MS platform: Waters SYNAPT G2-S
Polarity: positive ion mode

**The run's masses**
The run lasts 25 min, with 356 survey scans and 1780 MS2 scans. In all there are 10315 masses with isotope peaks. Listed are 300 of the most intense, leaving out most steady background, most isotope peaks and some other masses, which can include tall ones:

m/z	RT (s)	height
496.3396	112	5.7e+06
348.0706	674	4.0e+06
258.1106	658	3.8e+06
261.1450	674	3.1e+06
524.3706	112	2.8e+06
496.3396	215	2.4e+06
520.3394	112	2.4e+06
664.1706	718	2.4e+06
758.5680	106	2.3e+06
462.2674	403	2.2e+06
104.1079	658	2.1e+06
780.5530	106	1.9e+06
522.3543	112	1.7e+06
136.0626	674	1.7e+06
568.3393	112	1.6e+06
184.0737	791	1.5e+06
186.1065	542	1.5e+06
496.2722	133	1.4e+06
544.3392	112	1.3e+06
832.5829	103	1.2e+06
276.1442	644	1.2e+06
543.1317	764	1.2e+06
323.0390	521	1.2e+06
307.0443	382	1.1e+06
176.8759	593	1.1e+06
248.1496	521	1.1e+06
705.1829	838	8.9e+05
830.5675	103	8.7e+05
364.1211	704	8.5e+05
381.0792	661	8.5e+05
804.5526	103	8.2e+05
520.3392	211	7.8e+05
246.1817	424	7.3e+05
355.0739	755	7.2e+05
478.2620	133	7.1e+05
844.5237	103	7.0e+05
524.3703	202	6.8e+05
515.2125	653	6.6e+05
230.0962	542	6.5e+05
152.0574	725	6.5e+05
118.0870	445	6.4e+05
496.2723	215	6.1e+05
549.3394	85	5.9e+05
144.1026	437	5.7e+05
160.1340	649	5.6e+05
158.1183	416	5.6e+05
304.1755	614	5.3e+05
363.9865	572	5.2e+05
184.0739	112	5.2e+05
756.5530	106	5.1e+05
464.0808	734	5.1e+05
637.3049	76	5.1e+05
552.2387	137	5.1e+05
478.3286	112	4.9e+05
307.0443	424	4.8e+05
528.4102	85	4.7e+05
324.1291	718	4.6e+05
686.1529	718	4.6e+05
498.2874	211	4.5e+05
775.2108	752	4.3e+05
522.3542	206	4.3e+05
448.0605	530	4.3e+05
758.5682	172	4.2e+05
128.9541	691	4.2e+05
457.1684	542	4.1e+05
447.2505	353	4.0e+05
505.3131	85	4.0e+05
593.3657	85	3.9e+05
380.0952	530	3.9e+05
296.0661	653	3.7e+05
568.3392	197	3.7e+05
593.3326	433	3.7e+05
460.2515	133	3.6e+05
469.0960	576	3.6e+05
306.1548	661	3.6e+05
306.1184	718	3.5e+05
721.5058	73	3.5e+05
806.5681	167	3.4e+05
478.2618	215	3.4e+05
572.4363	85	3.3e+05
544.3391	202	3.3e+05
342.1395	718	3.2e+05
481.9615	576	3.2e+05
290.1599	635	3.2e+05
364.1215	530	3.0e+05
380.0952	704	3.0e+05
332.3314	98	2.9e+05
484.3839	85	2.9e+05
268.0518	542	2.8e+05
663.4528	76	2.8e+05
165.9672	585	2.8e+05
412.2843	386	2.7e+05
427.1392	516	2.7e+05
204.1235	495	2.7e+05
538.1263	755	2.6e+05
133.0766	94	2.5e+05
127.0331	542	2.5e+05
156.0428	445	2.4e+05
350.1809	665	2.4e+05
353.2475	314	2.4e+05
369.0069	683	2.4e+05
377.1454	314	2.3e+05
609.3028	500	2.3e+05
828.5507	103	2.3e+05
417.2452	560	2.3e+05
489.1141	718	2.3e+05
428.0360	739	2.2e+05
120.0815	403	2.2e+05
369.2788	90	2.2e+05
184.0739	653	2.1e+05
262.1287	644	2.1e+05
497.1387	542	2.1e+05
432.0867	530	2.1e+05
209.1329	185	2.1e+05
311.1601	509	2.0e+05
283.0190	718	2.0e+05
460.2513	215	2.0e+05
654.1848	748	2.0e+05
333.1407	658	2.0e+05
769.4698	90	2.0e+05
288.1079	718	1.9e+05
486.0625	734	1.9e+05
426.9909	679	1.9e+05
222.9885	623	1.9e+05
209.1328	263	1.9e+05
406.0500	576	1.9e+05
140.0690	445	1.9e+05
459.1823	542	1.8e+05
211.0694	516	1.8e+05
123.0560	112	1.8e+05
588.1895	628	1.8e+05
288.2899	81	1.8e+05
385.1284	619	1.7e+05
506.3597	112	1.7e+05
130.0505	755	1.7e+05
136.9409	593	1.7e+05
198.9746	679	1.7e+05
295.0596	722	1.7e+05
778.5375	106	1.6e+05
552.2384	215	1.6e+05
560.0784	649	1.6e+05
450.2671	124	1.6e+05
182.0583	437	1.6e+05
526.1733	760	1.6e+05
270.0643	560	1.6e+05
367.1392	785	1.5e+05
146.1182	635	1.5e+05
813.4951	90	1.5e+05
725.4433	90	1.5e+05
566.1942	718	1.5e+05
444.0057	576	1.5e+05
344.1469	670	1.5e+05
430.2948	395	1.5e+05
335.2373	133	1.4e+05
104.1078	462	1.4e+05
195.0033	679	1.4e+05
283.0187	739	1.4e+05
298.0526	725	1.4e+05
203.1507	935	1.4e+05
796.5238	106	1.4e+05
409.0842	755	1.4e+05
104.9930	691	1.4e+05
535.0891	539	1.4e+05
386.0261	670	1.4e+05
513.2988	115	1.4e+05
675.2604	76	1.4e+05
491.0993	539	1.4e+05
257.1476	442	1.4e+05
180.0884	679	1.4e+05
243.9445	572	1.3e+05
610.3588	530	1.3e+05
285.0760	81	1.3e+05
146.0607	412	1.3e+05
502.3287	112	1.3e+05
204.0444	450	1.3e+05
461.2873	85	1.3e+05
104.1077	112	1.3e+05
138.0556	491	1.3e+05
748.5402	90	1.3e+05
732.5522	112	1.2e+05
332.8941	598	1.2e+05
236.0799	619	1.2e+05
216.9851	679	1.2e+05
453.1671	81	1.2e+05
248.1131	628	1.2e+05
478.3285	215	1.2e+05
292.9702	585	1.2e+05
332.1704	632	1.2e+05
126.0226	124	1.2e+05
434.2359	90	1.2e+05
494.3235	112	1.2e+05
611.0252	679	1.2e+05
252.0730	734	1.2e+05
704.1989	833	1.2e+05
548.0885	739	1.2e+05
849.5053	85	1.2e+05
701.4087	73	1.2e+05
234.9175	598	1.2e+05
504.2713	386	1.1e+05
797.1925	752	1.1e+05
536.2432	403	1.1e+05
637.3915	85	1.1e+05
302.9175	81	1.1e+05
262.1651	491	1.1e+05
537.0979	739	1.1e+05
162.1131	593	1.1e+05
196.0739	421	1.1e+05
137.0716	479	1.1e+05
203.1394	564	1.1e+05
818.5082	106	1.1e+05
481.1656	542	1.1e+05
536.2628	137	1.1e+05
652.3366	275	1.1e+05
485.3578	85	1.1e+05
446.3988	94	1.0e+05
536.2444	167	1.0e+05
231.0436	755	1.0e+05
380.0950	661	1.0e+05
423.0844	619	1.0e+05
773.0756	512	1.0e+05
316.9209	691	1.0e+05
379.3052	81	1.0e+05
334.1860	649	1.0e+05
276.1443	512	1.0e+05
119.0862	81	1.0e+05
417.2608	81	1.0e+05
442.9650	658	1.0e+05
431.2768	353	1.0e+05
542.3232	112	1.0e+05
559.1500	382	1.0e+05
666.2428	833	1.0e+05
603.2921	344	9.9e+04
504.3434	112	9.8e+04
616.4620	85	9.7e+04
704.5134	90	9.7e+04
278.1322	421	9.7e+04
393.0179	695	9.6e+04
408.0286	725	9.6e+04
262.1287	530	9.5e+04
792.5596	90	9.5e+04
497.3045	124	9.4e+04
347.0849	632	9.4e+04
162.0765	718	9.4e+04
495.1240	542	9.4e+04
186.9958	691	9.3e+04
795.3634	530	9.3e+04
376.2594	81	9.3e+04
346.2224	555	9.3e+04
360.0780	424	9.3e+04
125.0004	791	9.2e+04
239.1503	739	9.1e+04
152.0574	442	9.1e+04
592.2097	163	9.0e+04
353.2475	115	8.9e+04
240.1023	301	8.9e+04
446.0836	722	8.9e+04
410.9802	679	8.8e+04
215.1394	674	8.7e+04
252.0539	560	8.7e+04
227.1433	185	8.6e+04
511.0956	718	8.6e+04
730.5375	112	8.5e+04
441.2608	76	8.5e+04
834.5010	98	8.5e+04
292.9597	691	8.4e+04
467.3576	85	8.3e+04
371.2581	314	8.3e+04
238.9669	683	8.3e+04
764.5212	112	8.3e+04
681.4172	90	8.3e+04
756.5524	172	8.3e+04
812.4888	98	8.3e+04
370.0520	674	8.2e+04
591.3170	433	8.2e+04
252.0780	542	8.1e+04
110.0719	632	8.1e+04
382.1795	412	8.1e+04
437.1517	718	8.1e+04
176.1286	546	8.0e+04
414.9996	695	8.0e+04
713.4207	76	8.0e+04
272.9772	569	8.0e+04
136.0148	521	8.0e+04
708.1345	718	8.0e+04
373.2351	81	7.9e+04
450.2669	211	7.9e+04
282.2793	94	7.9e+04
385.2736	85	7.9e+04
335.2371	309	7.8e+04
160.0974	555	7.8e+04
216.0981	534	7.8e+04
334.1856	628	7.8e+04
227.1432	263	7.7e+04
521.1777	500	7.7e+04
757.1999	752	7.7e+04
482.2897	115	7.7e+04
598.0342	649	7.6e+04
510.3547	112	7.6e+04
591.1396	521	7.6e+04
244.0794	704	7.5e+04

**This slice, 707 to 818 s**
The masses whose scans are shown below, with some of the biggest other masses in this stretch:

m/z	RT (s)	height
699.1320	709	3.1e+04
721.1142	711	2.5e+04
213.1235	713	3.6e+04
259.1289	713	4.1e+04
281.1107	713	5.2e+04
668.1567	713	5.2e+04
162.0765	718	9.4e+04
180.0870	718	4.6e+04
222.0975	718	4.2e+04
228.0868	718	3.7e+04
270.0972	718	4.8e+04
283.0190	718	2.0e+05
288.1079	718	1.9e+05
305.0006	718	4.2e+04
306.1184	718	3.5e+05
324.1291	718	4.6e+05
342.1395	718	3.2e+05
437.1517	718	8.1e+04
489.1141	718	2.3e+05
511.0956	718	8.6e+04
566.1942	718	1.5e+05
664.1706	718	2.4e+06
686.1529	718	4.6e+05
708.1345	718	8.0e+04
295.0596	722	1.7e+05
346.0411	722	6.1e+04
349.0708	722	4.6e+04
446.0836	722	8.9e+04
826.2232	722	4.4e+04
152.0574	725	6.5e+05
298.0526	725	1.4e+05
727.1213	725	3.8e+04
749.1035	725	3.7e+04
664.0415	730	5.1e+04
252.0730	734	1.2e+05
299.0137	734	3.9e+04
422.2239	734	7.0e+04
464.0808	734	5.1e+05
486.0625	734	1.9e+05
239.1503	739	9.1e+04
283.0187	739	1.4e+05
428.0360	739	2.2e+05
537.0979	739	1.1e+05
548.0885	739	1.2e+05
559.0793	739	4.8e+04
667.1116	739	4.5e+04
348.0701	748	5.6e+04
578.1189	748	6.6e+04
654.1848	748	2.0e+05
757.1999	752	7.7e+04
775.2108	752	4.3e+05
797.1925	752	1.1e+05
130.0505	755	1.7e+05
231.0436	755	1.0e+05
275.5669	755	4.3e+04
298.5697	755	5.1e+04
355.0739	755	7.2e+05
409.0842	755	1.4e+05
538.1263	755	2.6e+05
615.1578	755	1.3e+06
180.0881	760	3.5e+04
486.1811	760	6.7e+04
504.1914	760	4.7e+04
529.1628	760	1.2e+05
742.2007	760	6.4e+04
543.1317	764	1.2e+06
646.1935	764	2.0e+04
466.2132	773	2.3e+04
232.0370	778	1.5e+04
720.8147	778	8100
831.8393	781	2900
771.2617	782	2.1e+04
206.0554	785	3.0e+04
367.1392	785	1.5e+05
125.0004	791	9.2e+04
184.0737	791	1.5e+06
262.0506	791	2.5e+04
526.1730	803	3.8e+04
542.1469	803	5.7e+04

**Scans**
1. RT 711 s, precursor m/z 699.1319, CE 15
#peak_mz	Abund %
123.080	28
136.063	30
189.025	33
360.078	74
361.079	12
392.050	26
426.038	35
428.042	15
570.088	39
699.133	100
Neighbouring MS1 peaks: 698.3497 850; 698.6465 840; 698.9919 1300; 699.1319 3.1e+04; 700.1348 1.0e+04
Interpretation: Level 4: C31H17F3N10O7 | [M+H]+.

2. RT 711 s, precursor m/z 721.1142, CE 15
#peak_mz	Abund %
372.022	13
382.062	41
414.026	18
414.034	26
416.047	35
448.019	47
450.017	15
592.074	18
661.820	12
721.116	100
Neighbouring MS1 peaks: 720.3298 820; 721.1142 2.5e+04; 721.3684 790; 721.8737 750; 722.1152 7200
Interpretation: Mass differences fit C5H7NO3 to 592.074. Formula candidates: C34H29N2O12S2+, score 0.14. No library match.

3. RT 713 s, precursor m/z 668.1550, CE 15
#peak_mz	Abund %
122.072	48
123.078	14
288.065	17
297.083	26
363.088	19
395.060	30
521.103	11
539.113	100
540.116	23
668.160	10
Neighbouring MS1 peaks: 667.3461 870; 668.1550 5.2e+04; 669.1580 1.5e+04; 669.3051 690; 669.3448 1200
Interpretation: Mass differences fit C5H7NO3 to 539.113. Low-mass fragments fit 122.072 C6H8N3+. No formula scored well. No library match.

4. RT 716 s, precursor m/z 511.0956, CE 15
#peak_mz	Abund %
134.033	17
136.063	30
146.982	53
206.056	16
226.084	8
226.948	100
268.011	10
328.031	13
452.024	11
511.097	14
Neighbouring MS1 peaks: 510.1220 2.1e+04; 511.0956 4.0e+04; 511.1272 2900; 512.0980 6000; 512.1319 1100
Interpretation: Level 3: C14H26N4O11P2 | [M+Na]+ | Citicoline or isomer | C[N+](C)(C)CCOP(=O)(O)OP(=O)([O-])OCC1OC(n2ccc(=N)nc2O)C(O)C1O.
Annotated peaks:
  511.097: C14H26N4NaO11P2+ (precursor)
  452.024: C11H17N3NaO11P2+
  206.056: C5H14NNaO4P+
  146.982: C2H5NaO4P+
  134.033: C4H5N3NaO+

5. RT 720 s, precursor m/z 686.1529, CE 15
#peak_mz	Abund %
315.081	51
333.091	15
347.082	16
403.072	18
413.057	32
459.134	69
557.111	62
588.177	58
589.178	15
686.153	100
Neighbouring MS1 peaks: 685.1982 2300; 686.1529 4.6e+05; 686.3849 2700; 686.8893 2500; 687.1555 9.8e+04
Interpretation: Ion C36H23F2N7O4P+; neutral C36H22F2N7O4P, RDBE 29; structure open.
Annotated peaks:
  686.153: C36H23F2N7O4P+ (precursor)
  588.177: C36H20F2N7+

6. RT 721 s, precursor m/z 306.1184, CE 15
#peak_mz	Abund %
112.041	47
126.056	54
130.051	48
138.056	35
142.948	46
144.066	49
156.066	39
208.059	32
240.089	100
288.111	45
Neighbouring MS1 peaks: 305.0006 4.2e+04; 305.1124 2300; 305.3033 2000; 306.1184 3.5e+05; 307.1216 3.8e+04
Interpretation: Composition C12H20NO8+; not identified further. Estimated probability 0.92.
Chance of each structure for C12H23NO10 [M+H-2H2O]+:
  O=C(CNC1C(O)OC(CO)C(O)C1O)C(O)C(O)C(O)CO (11%)
  none of these (89%)
Annotated peaks:
  240.089: C11H14NO5+
  156.066: C7H10NO3+
  144.066: C6H10NO3+
  138.056: C7H8NO2+
  130.051: C5H8NO3+
  126.056: C6H8NO2+

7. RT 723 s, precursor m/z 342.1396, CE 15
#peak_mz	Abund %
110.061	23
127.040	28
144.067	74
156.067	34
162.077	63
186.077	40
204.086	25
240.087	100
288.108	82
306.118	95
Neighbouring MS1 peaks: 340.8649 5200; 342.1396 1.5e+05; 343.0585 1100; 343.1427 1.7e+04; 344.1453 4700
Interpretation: Likely formula C12H23NO10 ([M+H]+, ion C12H24NO10+). Estimated probability 0.96.
Chance of each structure for C12H23NO10 [M+H]+:
  O=C(CNC1C(O)OC(CO)C(O)C1O)C(O)C(O)C(O)CO (10%)
  O=CC(NCC(=O)C(O)C(O)C(O)CO)C(O)C(O)C(O)CO (in silico) (6%)
  none of these (84%)
Annotated peaks:
  288.108: C12H18NO7+
  240.087: C11H14NO5+
  186.077: C8H12NO4+
  162.077: C6H12NO4+
  156.067: C7H10NO3+
  144.067: C6H10NO3+
  127.040: C6H7O3+
  110.061: C6H8NO+

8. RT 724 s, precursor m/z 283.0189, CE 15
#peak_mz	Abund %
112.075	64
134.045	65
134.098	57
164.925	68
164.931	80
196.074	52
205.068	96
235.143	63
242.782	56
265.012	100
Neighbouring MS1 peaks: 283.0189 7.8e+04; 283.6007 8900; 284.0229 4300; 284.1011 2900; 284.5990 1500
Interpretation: Ion formula probably C6H13NaO9P+. This scan alone may not settle the call. Much of the strong signal is not assigned to this ion.

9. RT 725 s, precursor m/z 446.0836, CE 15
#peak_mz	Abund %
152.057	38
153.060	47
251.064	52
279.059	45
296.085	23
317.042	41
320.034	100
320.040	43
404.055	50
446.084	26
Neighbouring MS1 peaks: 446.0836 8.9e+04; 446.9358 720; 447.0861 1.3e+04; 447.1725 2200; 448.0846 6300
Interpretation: Mass differences fit C5H7NO3 to 317.042. No formula scored well. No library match.

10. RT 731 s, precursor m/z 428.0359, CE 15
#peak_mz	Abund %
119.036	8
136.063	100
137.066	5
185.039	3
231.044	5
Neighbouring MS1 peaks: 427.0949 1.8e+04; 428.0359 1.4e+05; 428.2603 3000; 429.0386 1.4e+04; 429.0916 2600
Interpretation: [M+H]+ of C10H15N5O10P2; best candidate, uncertain: Adenosine 5'-diphosphate, Nc1ncnc2c1ncn2C1OC(COP(=O)(O)OP(=O)(O)O)C(O)C1O. Estimated probability 0.67.
Chance of each structure for C10H15N5O10P2 [M+H]+:
  Adenosine 5'-diphosphate, Nc1ncnc2c1ncn2C1OC(COP(=O)(O)OP(=O)(O)O)C(O)C1O (67%)
  Adenosine 3',5'-diphosphate, Nc1ncnc2c1ncn2C1OC(COP(=O)(O)O)C(OP(=O)(O)O)C1O (5%)
  none of these (28%)
Annotated peaks:
  136.063: C5H6N5+
  119.036: C5H3N4+

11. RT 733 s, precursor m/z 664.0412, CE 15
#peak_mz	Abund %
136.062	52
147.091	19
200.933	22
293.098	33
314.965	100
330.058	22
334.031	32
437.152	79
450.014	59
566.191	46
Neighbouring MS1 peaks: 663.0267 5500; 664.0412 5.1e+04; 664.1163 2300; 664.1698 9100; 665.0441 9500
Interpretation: Low-mass fragments fit 136.062 C5H6N5+. Possible markers: 136.062 (protonated adenine). No formula scored well. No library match.

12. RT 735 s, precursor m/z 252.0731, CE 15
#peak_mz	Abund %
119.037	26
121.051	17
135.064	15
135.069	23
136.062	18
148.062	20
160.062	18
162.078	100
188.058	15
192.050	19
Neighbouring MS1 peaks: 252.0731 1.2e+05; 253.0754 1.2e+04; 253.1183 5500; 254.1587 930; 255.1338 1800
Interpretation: Likely formula C9H9N5O4 ([M+H]+, ion C9H10N5O4+). Estimated probability 0.96.
Chance of each structure for C9H9N5O4 [M+H]+:
  2-(9H-purin-6-ylamino)butanedioic acid, O=C(O)CC(Nc1ncnc2[nH]cnc12)C(=O)O (48%)
  O=C(O)CC(N=c1ncnc2[nH][nH]cc1-2)C(=O)O (in silico) (4%)
  none of these (48%)
Annotated peaks:
  188.058: C8H6N5O+
  162.078: C7H8N5+
  148.062: C6H6N5+
  119.037: C7H5NO+•

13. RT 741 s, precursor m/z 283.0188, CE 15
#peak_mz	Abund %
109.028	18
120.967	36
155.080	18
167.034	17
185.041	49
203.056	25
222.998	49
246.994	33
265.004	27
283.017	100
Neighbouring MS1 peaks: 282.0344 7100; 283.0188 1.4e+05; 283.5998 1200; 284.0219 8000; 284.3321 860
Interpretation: Composition C6H13NaO9P+; not identified further.

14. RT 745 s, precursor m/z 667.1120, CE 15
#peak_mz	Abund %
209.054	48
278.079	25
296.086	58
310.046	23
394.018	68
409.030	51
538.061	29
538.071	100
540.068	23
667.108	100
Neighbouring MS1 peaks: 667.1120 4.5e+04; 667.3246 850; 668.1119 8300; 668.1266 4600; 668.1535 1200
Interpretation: Mass differences fit C5H7NO3 to 538.071. No formula scored well. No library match.

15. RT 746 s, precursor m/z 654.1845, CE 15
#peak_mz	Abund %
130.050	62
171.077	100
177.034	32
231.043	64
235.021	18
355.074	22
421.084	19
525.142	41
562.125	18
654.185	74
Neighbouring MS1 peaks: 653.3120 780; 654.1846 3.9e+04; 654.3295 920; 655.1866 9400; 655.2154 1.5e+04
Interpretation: Ion formula probably C22H36N7O12S2+. Estimated probability 0.50.
Annotated peaks:
  654.185: C22H36N7O12S2+ (precursor)
  562.125: C15H28N7O12S2+
  525.142: C20H25N6O9S+
  171.077: C7H11N2O3+
  130.050: C5H8NO3+

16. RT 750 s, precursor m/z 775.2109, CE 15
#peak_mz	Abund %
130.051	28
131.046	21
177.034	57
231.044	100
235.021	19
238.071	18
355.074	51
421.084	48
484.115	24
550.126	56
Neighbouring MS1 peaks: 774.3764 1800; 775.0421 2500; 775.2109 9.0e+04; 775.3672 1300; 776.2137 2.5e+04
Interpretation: Ion formula probably C26H43N6O17S2+. Estimated probability 0.59.
Chance of each structure for C26H42N6O17S2 [M+H]+:
  NC(CCC(=O)NC(CSSCC(NC(=O)CCC(NCC(=O)C(O)C(O)C(O)CO)C(=O)O)C(=O)NCC(=O)O)C(=O)NCC(=O)O)C(=O)O (in silico) (17%)
  none of these (83%)
Annotated peaks:
  238.071: C11H12NO5+
  231.044: C8H11N2O4S+
  131.046: C4H7N2O3+
  130.051: C5H8NO3+

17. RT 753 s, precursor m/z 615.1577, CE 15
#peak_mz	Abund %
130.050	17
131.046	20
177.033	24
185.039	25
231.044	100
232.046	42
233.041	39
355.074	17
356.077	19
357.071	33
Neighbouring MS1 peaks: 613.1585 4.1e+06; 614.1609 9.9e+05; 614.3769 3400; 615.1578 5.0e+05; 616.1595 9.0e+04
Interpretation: Low-mass fragments fit 130.050 C5H8NO3+. No formula scored well. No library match.

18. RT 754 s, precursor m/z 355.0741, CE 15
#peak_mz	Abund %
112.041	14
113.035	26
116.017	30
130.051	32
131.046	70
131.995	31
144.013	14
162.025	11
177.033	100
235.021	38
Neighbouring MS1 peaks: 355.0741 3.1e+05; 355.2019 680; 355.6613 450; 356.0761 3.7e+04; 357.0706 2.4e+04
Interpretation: Elutes with scan 16, whose fragments include this mass, so it may be a piece formed before the scan. Without that clue: Tentatively Cys-Gly disulfide, NC(CSSCC(N)C(=O)NCC(=O)O)C(=O)NCC(=O)O or a related isomer (C10H18N4O6S2, [M+H]+). Estimated probability 0.52.
Chance of each structure for C10H18N4O6S2 [M+H]+:
  Cys-Gly disulfide, NC(CSSCC(N)C(=O)NCC(=O)O)C(=O)NCC(=O)O (39%)
  none of these (61%)
Annotated peaks:
  235.021: C7H11N2O3S2+
  177.033: C5H9N2O3S+
  162.025: C8H6N2S+•
  131.995: C4H6NS2+
  131.046: C4H7N2O3+
  130.051: C5H8NO3+
  116.017: C4H6NOS+
  113.035: C4H5N2O2+
  112.041: C5H6NO2+

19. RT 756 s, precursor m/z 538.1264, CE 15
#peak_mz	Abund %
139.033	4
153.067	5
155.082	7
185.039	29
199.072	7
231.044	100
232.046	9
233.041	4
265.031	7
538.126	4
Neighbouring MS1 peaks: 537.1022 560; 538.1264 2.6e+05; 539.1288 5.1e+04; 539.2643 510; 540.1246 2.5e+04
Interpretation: Likely formula C18H27N5O10S2 ([M+H]+, ion C18H28N5O10S2+). Estimated probability 0.94. Class: Carboxylic acids and derivatives.
Annotated peaks:
  538.126: C18H28N5O10S2+ (precursor)
  265.031: C7H9N2O9+
  233.041: C7H9N2O7+
  231.044: C8H11N2O4S+
  199.072: C8H11N2O4+
  155.082: C7H11N2O2+
  153.067: C7H9N2O2+
  139.033: C6H7N2S+

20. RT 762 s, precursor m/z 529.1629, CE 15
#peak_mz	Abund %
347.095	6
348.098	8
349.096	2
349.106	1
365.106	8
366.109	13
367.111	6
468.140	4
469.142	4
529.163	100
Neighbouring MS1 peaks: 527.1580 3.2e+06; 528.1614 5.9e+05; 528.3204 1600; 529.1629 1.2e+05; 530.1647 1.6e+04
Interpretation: Ion formula probably C18H32NaO16+. The selected precursor is its M+2 isotope peak.

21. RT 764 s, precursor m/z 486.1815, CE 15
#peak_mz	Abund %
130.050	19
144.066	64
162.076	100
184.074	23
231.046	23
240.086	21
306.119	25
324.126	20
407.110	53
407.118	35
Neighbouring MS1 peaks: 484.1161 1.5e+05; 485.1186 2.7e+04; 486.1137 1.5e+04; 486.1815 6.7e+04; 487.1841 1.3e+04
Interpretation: Ion formula probably C18H32NO14+.

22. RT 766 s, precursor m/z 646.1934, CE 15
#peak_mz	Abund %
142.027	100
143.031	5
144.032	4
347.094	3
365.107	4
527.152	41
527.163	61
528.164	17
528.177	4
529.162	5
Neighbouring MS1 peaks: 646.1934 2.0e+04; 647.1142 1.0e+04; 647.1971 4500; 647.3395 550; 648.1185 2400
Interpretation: Formula candidates: C38H29N3NaO6+, score 0.19. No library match.

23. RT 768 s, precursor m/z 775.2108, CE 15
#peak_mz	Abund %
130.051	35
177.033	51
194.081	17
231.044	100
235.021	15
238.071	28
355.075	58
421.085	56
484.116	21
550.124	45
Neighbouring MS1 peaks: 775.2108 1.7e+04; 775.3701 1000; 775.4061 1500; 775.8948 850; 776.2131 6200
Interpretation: Ion formula probably C26H43N6O17S2+. Estimated probability 0.59.
Chance of each structure for C26H42N6O17S2 [M+H]+:
  NC(CCC(=O)NC(CSSCC(NC(=O)CCC(NCC(=O)C(O)C(O)C(O)CO)C(=O)O)C(=O)NCC(=O)O)C(=O)NCC(=O)O)C(=O)O (in silico) (17%)
  none of these (83%)
Annotated peaks:
  238.071: C11H12NO5+
  194.081: C10H12NO3+
  130.051: C5H8NO3+

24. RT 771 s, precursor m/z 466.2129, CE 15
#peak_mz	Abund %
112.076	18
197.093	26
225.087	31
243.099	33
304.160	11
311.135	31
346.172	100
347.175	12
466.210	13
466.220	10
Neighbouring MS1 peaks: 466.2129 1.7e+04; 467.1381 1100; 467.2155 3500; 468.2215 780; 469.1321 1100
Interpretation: Low-mass fragments fit 112.076 C6H10NO+. No formula scored well. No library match.

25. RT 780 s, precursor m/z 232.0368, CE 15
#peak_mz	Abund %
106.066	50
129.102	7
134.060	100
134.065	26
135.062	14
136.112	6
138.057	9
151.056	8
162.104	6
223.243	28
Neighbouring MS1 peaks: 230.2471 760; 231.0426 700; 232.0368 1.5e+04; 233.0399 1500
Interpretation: Ion formula probably C8H11NO5P+. This scan alone may not settle the call. Estimated probability 0.83.
Annotated peaks:
  134.060: C8H8NO+
  106.066: C7H8N+

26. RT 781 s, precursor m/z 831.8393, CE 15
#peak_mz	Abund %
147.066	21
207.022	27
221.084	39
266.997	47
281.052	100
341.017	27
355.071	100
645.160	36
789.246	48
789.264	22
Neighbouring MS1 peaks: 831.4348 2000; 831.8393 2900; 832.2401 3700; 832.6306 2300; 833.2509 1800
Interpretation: No formula scored well. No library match. The spectrum may be mixed.

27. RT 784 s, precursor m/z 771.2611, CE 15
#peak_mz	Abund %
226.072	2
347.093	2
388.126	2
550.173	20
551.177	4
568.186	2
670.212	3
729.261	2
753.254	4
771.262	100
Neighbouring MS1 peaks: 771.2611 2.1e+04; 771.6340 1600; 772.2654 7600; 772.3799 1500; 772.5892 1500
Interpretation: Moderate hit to Glycan Man2a, C1(O)C(O)C(CO)OC(OCC2OC(OC3C(CO)OC(OC4C(CO)OC(O)C(NC(C)=O)C4O)C(NC(C)=O)C3O)C(O)C(O)C2O)C1O; C28H48N2O21 as [M+Na]+. The formula is firmer than the structure.
Annotated peaks:
  771.262: C28H48N2NaO21+ (precursor)
  753.254: C28H46N2NaO20+
  568.186: C20H35NNaO16+
  388.126: C16H22NO10+
  347.093: C21H15O5+

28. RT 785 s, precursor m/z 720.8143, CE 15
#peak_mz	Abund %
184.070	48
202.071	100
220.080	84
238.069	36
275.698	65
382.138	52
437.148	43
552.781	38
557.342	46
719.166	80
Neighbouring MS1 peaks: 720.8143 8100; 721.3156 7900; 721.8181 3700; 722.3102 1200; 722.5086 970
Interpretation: No formula scored well. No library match. The spectrum may be mixed.

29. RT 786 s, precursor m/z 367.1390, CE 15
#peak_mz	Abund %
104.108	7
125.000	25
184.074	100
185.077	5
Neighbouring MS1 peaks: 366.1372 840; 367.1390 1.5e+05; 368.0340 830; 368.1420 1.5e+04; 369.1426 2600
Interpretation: Likely Phosphocholine, C[N+](C)(C)CCOP(=O)([O-])O (C5H14NO4P, [2M+H]+). This ion alone may not settle the call. Estimated probability 0.89.
Annotated peaks:
  184.074: C5H15NO4P+ phosphocholine head group
  125.000: C2H6O4P+
  104.108: C5H14NO+ choline

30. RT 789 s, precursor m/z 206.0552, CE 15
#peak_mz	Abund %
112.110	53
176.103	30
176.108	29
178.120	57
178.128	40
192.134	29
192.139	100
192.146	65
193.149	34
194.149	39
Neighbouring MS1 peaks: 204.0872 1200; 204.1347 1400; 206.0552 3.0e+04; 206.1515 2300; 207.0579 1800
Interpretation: Appears at about the same time as scan 29, and together they fit one molecule, C5H14NO4P, as [2M+H]+ there and [M+Na]+ here. So this ion is probably C5H14NNaO4P+.

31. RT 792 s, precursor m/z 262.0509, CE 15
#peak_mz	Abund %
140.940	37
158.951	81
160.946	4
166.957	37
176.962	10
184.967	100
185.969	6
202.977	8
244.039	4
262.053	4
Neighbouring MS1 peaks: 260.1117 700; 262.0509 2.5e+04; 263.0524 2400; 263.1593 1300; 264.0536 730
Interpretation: Reads as inorganic or metal-containing ion. Estimated probability 0.80.

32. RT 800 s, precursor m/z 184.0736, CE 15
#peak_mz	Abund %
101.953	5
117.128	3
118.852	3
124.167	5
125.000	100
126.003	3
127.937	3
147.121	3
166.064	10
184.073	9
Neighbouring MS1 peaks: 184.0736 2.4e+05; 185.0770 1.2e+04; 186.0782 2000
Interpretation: Ion formula probably C5H15NO4P+. This scan alone may not settle the call. Estimated probability 0.88.
Chance of each structure for C5H14NO4P [M+H]+:
  Phosphocholine, C[N+](C)(C)CCOP(=O)([O-])O (21%)
  none of these (79%)
Annotated peaks:
  184.073: C5H15NO4P+ (precursor)
  166.064: C5H13NO3P+
  125.000: C2H6O4P+

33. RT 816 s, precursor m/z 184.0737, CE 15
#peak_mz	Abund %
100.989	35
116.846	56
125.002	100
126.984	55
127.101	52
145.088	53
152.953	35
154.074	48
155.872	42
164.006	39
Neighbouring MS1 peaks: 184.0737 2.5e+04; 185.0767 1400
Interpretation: Composition C5H15NO4P+; not identified further. This scan alone may not settle the call. Much of the strong signal is not assigned to this ion.

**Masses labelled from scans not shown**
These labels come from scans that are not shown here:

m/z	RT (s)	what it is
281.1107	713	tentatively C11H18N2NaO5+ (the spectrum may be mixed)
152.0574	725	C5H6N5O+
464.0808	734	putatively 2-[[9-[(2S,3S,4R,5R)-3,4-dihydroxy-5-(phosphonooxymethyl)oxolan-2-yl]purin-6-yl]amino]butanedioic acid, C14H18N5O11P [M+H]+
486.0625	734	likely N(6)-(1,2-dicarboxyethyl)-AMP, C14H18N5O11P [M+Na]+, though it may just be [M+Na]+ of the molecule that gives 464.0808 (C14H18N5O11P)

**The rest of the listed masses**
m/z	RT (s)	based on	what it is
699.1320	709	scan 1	probably C31H17F3N10O7 [M+H]+
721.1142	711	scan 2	unknown
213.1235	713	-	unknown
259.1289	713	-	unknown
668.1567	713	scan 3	unknown
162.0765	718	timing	probably an in-source fragment of the molecule that gives 342.1395 (C12H23NO10)
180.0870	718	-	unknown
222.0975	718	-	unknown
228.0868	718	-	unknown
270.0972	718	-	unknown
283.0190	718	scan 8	tentatively C6H13NaO9P+ (the spectrum may be mixed)
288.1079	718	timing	probably an in-source fragment of the molecule that gives 342.1395 (C12H23NO10)
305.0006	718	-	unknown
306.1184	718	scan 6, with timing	probably [M+H-2H2O]+ of the molecule that gives 342.1395 (C12H23NO10)
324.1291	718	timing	probably [M+H-H2O]+ of the molecule that gives 342.1395 (C12H23NO10)
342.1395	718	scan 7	probably C12H23NO10 [M+H]+
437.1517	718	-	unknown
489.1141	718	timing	probably [M+H]+ of the molecule that gives 511.0956 (tentatively Citicoline or an isomer)
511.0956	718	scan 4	tentatively Citicoline or an isomer, C14H26N4O11P2 [M+Na]+
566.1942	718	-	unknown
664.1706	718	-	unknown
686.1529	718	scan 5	C36H23F2N7O4P+
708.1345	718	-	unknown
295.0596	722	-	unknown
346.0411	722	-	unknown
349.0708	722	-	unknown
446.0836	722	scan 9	unknown
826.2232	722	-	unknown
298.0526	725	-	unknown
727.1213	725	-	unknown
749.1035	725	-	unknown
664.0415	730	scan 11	unknown
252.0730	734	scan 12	probably C9H9N5O4 [M+H]+
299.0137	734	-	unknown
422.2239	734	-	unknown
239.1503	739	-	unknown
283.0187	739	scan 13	probably C6H13NaO9P+
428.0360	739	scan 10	tentatively Adenosine 5'-diphosphate, C10H15N5O10P2 [M+H]+
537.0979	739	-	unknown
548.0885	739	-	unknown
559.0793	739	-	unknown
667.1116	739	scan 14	unknown
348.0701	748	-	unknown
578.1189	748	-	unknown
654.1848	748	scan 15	tentatively C22H36N7O12S2+
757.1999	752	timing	probably [M+H-H2O]+ of the molecule that gives 775.2108 (tentatively C26H42N6O17S2)
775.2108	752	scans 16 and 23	tentatively C26H43N6O17S2+, which with 797.1925 and 757.1999 fits [M+H]+ of C26H42N6O17S2
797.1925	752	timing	probably [M+Na]+ of the molecule that gives 775.2108 (tentatively C26H42N6O17S2)
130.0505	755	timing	probably an in-source fragment of the molecule that gives 355.0739 (tentatively Cys-Gly disulfide or an isomer)
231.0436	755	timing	probably an in-source fragment of the molecule that gives 538.1263 (C18H27N5O10S2)
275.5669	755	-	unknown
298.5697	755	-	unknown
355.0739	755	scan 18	tentatively Cys-Gly disulfide or an isomer, C10H18N4O6S2 [M+H]+
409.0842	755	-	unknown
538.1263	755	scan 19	probably C18H27N5O10S2 [M+H]+
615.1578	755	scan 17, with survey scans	probably an isotope peak of 613.1589
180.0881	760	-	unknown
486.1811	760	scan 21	tentatively C18H32NO14+
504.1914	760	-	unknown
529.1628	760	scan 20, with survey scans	probably an isotope peak of 527.1579
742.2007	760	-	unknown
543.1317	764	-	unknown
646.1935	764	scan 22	unknown
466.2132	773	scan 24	unknown
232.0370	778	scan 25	tentatively C8H11NO5P+
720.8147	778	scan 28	unknown
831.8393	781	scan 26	unknown
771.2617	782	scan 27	tentatively Glycan Man2a or an isomer, C28H48N2O21 [M+Na]+
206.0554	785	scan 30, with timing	probably [M+Na]+ of the molecule that gives 367.1392 (likely Phosphocholine)
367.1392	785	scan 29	likely Phosphocholine, C5H14NO4P [2M+H]+
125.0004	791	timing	probably an in-source fragment of the molecule that gives 184.0737 (tentatively C5H14NO4P)
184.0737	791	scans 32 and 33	tentatively C5H15NO4P+, which with 125.0004 fits [M+H]+ of C5H14NO4P
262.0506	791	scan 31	probably an inorganic or metal-containing ion
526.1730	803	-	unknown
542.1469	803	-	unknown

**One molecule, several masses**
- At 718 s, 2 masses probably come from one molecule, tentatively Citicoline or an isomer (C14H26N4O11P2): 511.0956 [M+Na]+ and 489.1141 [M+H]+.
- At 718 s, 5 masses probably come from one molecule, C12H23NO10: 342.1395 [M+H]+, 324.1291 [M+H-H2O]+, 306.1184 [M+H-2H2O]+, 162.0765 fragment and 288.1079 fragment.
- At 752 s, 3 masses probably come from one molecule, C26H42N6O17S2: 775.2108 [M+H]+, 797.1925 [M+Na]+ and 757.1999 [M+H-H2O]+.
- At 755 s, 2 masses probably come from one molecule, tentatively Cys-Gly disulfide or an isomer (C10H18N4O6S2): 355.0739 [M+H]+ and 130.0505 fragment.
- At 755 s, 2 masses probably come from one molecule, C18H27N5O10S2: 538.1263 [M+H]+ and 231.0436 fragment.
- At 785 s, 2 masses probably come from one molecule, likely Phosphocholine (C5H14NO4P): 367.1392 [2M+H]+ and 206.0554 [M+Na]+.
- At 791 s, 2 masses probably come from one molecule, C5H14NO4P: 184.0737 [M+H]+ and 125.0004 fragment.